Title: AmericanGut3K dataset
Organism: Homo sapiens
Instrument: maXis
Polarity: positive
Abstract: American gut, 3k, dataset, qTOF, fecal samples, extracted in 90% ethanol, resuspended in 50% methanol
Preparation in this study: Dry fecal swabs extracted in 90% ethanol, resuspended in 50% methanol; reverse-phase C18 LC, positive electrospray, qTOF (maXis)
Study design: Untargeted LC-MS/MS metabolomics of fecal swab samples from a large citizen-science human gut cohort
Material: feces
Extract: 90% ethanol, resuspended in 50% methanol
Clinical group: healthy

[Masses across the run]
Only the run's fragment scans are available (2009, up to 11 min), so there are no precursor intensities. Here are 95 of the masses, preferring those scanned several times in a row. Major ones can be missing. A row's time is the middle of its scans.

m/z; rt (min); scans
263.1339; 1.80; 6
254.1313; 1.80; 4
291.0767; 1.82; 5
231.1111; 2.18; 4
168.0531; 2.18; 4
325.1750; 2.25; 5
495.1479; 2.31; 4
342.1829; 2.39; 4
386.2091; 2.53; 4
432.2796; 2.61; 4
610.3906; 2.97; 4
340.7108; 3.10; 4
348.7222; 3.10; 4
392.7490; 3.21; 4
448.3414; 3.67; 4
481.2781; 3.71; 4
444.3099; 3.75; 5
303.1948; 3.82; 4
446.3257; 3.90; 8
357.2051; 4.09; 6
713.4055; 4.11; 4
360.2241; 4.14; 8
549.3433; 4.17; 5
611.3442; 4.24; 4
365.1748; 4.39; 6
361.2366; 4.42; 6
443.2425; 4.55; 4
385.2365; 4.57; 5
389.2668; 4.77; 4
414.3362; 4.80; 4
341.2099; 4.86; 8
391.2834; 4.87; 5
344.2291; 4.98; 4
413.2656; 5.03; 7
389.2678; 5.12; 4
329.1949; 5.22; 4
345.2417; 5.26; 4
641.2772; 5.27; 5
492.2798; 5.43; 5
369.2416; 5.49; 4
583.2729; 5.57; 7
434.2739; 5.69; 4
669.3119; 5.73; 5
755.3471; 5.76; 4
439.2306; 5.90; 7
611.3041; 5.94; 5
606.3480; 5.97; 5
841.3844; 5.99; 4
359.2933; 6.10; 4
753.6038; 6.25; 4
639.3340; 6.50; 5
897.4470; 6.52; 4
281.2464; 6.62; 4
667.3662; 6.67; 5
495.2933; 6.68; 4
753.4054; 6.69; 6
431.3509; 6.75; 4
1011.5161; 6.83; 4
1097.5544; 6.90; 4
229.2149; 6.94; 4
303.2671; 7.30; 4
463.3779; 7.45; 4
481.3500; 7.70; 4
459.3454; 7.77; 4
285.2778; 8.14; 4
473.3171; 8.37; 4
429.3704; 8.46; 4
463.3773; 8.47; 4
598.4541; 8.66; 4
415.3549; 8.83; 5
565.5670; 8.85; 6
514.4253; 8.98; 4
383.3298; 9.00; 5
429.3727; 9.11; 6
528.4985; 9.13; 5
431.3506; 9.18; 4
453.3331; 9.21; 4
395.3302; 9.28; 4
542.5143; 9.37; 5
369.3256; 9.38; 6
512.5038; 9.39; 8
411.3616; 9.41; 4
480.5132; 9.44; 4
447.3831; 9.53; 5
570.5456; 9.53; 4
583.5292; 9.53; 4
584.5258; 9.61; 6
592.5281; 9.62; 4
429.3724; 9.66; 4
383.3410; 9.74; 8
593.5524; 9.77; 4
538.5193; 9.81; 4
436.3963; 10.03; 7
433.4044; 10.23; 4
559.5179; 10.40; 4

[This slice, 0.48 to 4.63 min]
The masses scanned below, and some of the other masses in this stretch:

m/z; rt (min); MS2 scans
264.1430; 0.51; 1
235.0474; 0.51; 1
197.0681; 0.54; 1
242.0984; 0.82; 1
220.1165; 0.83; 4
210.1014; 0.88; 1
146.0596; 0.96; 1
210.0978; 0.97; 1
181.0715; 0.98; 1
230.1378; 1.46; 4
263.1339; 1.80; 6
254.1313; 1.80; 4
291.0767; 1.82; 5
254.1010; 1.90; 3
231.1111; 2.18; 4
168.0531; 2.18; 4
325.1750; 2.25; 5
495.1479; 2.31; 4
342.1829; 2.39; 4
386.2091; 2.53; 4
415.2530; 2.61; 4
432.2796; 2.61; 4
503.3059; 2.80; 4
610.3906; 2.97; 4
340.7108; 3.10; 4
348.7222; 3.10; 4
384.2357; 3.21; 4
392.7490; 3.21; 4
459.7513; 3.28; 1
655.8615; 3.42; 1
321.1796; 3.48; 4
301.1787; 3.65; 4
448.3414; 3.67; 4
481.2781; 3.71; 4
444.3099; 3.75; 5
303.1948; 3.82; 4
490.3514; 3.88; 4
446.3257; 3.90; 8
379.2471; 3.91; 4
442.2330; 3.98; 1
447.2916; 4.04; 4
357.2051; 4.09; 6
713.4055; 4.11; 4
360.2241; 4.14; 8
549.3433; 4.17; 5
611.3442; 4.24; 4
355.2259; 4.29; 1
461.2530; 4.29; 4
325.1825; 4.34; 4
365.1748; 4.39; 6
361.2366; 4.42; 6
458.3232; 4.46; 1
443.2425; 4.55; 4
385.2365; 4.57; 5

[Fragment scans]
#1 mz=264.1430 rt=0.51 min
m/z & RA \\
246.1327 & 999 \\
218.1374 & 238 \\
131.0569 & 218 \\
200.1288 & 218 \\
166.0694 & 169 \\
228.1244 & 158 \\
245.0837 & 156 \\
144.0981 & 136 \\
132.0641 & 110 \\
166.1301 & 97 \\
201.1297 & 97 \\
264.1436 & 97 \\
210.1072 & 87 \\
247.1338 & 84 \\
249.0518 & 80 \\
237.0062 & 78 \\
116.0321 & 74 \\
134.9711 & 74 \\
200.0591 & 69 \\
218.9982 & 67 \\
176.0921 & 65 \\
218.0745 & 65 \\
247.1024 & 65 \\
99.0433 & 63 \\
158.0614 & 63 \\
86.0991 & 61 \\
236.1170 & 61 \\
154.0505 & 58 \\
Ion C11H22NO6+, likely [M+H]+ of C11H21NO6; structure open. Likely class: Carboxylic acids and derivatives. A better scan would help confirm this.
Chance of each structure for C11H21NO6 [M+H]+:
- CC(C)CC(NCC(=O)C(O)C(O)CO)C(=O)O (17%)
- CC(C)CC(NCC1(O)OCC(O)C1O)C(=O)O (in silico) (5%)
- other (78%)
Peaks:
- 99.0433 C5H7O2+
- 116.0321 C4H6NO3+
- 132.0641 C5H10NO3+
- 166.0694 C5H12NO5+ loss of C6H10O
- 218.1374 C10H20NO4+ loss of CH2O2
- 246.1327 C11H20NO5+ loss of H2O
- 264.1436 precursor

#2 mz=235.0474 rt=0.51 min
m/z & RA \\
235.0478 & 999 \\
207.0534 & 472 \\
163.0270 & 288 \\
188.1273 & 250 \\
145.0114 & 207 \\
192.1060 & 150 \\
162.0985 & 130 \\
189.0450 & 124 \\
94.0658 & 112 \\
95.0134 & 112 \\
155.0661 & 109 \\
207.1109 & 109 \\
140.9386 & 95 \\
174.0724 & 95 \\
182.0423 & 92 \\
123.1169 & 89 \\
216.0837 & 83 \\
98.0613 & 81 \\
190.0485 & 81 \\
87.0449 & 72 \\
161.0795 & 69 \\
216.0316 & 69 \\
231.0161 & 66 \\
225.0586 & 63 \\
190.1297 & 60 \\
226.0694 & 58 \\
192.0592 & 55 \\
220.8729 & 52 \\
Reads as metal adduct ion. A better scan would help confirm this.

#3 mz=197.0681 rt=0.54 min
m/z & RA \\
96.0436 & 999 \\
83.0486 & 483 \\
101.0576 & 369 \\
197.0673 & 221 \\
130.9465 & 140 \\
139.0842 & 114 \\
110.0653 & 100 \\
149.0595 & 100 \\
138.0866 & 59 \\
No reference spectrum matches. Formula candidates: C7H9N4O3+, score 0.24.

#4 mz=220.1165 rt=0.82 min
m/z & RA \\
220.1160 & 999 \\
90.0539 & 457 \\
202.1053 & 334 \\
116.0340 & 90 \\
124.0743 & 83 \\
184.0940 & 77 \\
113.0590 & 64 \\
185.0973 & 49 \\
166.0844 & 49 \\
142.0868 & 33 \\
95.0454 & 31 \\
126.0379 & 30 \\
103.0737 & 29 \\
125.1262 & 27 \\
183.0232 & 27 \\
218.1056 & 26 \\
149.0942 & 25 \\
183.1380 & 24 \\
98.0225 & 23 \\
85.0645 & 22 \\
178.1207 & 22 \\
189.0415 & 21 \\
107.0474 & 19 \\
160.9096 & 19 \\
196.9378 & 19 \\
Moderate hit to pantothenic acid, CC(C)(CO)C(O)C(=O)NCCC(=O)O; C9H17NO5 as [M+H]+. The formula is firmer than the structure. Compound class: Organooxygen compounds.
Peaks:
- 85.0645 C5H9O+
- 90.0539 C3H8NO2+
- 98.0225 C4H4NO2+
- 103.0737 C5H11O2+
- 113.0590 C6H9O2+
- 116.0340 C4H6NO3+
- 124.0743 C7H10NO+
- 166.0844 C9H12NO2+ loss of 3 H2O
- 184.0940 C9H14NO3+ loss of 2 H2O
- 202.1053 C9H16NO4+ loss of H2O
- 220.1160 precursor

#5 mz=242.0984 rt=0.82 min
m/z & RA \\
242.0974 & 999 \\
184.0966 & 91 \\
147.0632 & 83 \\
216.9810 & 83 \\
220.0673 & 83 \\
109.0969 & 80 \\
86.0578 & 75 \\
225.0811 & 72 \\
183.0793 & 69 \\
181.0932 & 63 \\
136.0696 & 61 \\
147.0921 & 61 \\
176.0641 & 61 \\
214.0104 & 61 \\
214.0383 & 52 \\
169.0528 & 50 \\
Appears at about the same time as scan 4, and the two masses fit one molecule, C9H17NO5, as [M+H]+ there and [M+Na]+ here. The ion is then C9H17NNaO5+.

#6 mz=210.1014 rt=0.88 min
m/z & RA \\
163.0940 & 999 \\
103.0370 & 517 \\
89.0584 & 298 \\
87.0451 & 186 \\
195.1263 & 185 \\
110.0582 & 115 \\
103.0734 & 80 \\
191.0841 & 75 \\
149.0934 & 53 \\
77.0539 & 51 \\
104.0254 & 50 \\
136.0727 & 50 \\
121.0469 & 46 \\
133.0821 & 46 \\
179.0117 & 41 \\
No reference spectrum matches. No formula scored well.

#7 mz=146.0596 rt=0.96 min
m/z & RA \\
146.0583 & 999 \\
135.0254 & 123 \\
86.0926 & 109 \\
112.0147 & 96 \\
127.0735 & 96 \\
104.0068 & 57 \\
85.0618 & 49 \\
Best ion formula, uncertain: C9H8NO+. A better scan would help confirm this.

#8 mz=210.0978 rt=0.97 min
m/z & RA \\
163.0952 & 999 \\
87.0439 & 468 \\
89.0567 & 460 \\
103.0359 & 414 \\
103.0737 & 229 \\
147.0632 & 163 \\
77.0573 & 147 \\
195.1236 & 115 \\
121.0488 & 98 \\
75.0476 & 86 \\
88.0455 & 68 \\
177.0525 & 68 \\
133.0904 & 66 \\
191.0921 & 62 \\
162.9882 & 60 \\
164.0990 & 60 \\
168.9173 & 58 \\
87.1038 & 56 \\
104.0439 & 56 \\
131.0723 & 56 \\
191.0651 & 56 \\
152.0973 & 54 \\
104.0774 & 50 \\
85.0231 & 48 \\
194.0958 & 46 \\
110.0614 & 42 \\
Best ion formula, uncertain: C7H16NO6+. A better scan would help confirm this.

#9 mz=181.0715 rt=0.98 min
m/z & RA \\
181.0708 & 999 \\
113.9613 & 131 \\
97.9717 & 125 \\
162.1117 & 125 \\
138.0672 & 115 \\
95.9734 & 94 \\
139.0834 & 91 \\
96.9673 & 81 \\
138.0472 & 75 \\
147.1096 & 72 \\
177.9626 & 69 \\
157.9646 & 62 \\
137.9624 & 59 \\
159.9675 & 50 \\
Composition C7H9N4O2+; not identified further. A better scan would help confirm this.

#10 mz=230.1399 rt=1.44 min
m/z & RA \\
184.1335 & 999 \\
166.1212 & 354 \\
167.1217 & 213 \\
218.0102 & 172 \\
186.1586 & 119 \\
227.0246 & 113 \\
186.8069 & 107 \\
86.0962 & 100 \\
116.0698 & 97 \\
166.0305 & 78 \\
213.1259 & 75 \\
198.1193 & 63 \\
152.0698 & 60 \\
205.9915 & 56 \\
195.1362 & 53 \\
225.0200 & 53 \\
Best ion formula, uncertain: C11H20NO4+. A better scan would help confirm this.

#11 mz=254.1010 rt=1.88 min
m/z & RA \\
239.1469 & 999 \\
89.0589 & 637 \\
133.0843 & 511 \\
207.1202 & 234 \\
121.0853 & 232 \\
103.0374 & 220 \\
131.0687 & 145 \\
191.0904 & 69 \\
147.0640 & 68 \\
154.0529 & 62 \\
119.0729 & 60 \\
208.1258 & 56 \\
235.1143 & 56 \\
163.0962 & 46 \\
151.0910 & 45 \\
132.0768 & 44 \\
Best ion formula, uncertain: C12H16NO5+. A better scan would help confirm this.
Peaks:
- 89.0589 C4H9O2+
- 103.0374 C4H7O3+
- 131.0687 C6H11O3+
- 133.0843 C6H13O3+
- 147.0640 C6H11O4+

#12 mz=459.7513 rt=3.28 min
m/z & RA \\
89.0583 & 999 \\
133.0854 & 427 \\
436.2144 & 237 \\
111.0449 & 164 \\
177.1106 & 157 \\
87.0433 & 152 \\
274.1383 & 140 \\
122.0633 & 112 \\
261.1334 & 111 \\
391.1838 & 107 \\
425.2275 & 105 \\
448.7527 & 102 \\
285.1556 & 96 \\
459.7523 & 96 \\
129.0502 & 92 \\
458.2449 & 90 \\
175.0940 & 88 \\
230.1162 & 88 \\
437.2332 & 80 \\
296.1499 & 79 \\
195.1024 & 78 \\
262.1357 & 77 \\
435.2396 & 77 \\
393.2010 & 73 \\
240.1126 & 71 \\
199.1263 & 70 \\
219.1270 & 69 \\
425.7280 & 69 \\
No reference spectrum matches. No formula scored well. Low-mass fragments fit 133.0854 C6H13O3+, 89.0583 C4H9O2+, 87.0433 C4H7O2+. Commonly read as 133.0854 (polyethylene glycol unit), 89.0583 (polyethylene glycol unit), though other structures fit.

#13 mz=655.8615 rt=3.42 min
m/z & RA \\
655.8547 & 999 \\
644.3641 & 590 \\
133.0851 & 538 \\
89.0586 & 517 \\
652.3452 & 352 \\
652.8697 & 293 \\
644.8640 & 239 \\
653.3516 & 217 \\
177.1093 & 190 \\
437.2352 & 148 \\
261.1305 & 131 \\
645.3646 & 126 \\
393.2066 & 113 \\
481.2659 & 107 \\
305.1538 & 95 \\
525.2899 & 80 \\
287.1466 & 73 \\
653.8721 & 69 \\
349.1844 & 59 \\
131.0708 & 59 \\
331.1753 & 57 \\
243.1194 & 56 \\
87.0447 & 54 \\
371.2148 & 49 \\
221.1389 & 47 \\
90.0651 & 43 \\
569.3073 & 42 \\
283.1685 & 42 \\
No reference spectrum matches. No formula scored well. Low-mass fragments fit 133.0851 C6H13O3+, 89.0586 C4H9O2+. Commonly read as 133.0851 (polyethylene glycol unit), 89.0586 (polyethylene glycol unit), though other structures fit.

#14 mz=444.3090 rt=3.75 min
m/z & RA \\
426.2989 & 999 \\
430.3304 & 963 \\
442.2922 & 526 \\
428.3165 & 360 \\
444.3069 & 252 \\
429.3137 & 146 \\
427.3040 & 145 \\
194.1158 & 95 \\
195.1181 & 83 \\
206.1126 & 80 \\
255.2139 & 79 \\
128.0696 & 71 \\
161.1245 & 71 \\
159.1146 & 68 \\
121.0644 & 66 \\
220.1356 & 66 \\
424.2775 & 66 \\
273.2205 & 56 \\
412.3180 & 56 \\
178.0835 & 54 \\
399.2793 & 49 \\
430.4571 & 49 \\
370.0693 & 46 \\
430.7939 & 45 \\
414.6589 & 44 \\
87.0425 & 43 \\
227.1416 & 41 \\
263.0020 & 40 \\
Composition C27H42NO4+; not identified further. A better scan would help confirm this.

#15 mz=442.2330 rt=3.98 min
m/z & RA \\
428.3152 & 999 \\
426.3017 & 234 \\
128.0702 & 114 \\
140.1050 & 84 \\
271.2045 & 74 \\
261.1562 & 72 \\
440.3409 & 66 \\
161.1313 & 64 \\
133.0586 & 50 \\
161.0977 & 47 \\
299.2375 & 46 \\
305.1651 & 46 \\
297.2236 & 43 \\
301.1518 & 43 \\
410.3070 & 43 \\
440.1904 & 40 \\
Best ion formula, uncertain: C24H32N3O5+. Much of the strong signal is not assigned to this ion.

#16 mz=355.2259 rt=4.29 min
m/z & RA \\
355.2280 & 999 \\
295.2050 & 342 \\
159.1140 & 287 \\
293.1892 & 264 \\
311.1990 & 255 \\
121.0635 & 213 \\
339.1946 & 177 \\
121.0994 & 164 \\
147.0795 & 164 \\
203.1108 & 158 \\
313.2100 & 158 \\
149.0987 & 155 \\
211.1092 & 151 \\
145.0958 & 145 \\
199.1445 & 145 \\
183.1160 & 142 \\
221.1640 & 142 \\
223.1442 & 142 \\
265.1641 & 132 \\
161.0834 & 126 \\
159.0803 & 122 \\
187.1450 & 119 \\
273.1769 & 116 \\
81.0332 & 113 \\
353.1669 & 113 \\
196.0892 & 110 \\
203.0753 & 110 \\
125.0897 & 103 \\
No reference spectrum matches. No formula scored well. Low-mass fragments fit 145.0958 C6H13N2O2+, 121.0994 C9H13+, 81.0332 C5H5O+.

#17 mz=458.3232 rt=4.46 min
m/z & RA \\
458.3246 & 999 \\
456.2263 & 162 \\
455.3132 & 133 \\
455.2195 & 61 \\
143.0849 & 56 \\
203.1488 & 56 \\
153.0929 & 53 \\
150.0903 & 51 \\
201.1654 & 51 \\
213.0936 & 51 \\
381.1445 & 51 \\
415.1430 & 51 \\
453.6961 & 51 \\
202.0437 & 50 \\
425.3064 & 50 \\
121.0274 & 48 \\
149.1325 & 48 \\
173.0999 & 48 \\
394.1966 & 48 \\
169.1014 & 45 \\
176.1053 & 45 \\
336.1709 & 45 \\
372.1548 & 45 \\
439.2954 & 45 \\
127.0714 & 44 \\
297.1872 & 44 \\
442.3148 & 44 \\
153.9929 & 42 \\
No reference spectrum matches. No formula scored well. Low-mass fragments fit 150.0903 C9H12NO+, 143.0849 C11H11+.

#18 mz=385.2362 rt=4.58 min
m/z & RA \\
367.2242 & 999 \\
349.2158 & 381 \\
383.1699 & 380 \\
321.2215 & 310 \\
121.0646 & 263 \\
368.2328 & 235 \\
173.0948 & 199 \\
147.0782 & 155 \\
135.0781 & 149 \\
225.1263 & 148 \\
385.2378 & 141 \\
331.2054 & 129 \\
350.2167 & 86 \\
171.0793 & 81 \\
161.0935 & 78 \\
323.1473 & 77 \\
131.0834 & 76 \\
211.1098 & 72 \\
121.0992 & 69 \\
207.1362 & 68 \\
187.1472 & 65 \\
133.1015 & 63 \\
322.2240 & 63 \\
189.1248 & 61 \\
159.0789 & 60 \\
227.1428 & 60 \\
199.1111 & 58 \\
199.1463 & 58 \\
Ion C24H33O4+, likely [M+H]+ of C24H32O4; structure open.
Chance of each structure for C24H32O4 [M+H]+:
- CC(CCC(=O)O)C1CCC2C3CCC4=CC(=O)C=CC4(C)C3CC(=O)C12C (29%)
- CC12C=CC(=O)C=C1CCC1C2CCC2(C)C1C1CCC1C2(O)CCC(=O)O (7%)
- other (64%)
Peaks:
- 121.0646 C8H9O+
- 121.0992 C9H13+
- 131.0834 C10H11+
- 135.0781 C9H11O+
- 147.0782 C10H11O+
- 159.0789 C11H11O+
- 171.0793 C12H11O+
- 173.0948 C12H13O+
- 187.1472 C14H19+
- 189.1248 C13H17O+
- 199.1111 C14H15O+
- 199.1463 C15H19+
- 207.1362 C13H19O2+
- 211.1098 C15H15O+
- 225.1263 C16H17O+
- 367.2242 C24H31O3+ loss of H2O
- 368.2328 C24H32O3+•
- 385.2378 precursor

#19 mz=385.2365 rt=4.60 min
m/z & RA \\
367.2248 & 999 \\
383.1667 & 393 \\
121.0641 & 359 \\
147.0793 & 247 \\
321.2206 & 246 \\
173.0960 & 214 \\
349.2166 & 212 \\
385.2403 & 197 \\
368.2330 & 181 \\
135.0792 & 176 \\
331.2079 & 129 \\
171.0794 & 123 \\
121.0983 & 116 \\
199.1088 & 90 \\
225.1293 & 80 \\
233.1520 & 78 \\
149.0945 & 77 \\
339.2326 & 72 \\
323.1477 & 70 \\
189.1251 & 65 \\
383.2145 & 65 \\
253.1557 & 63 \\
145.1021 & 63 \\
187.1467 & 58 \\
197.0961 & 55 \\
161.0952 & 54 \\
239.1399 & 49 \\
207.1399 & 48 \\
Ion C24H33O4+, likely [M+H]+ of C24H32O4; structure open.
Chance of each structure for C24H32O4 [M+H]+:
- CC(CCC(=O)O)C1CCC2C3CCC4=CC(=O)C=CC4(C)C3CC(=O)C12C (29%)
- CC12C=CC(=O)C=C1CCC1C2CCC2(C)C1C1CCC1C2(O)CCC(=O)O (7%)
- other (64%)
Peaks:
- 121.0641 C8H9O+
- 135.0792 C9H11O+
- 147.0793 C10H11O+
- 149.0945 C10H13O+
- 161.0952 C11H13O+
- 171.0794 C12H11O+
- 187.1467 C14H19+
- 189.1251 C13H17O+
- 199.1088 C14H15O+
- 233.1520 C15H21O2+
- 239.1399 C17H19O+
- 253.1557 C18H21O+
- 367.2248 C24H31O3+ loss of H2O
- 368.2330 C24H32O3+•

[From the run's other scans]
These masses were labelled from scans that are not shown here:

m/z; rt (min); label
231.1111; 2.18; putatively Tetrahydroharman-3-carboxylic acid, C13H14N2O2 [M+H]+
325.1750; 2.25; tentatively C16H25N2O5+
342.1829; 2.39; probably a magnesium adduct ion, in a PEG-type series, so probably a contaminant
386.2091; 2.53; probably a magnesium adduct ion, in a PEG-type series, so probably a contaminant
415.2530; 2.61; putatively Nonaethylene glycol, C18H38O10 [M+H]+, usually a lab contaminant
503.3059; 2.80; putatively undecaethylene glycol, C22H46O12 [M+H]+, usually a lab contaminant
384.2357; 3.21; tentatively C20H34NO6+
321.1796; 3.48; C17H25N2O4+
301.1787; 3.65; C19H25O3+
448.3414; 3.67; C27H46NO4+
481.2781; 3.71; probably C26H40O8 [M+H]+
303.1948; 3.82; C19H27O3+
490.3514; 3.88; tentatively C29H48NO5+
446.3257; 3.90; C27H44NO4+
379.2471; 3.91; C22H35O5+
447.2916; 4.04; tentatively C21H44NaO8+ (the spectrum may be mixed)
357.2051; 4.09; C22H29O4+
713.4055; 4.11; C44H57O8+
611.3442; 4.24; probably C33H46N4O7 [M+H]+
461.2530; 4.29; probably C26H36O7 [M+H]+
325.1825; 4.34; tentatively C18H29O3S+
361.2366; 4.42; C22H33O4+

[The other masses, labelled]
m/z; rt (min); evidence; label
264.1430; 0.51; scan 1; probably C11H21NO6 [M+H]+
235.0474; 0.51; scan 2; probably a metal adduct ion
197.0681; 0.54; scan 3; unassigned
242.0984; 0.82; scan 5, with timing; probably [M+Na]+ of the molecule that gives 220.1165 (tentatively pantothenic acid or an isomer)
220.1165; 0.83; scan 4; tentatively pantothenic acid or an isomer, C9H17NO5 [M+H]+
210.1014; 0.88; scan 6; unassigned
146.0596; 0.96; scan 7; tentatively C9H8NO+
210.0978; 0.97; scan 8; tentatively C7H16NO6+
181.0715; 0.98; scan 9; probably C7H9N4O2+
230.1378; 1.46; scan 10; tentatively C11H20NO4+
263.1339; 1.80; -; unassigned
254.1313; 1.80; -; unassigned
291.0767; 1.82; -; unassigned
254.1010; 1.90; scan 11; tentatively C12H16NO5+
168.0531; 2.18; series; likely a PEG-type polymer or detergent, one of a series 44.026 Da apart in neutral mass
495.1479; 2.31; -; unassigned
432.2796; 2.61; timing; probably [M+NH4]+ of the molecule that gives 415.2530 (putatively Nonaethylene glycol), usually a lab contaminant
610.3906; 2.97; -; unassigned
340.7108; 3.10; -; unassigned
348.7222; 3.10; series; likely a PEG-type polymer or detergent, one of a series 44.026 Da apart in neutral mass
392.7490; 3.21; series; likely a PEG-type polymer or detergent, one of a series 44.026 Da apart in neutral mass
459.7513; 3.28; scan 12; unassigned
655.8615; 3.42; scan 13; unassigned
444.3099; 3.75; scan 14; probably C27H42NO4+
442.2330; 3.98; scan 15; tentatively C24H32N3O5+ (the spectrum may be mixed)
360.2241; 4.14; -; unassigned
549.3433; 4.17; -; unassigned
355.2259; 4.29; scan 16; unassigned
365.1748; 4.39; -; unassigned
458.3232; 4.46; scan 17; unassigned
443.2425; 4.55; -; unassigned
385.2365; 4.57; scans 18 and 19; probably C24H32O4 [M+H]+

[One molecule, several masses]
- At 0.83 min, 2 masses probably come from one molecule, tentatively pantothenic acid or an isomer (C9H17NO5): 220.1165 [M+H]+ and 242.0984 [M+Na]+.
- At 2.61 min, 2 masses probably come from one molecule, putatively Nonaethylene glycol (C18H38O10), usually a lab contaminant: 415.2530 [M+H]+ and 432.2796 [M+NH4]+.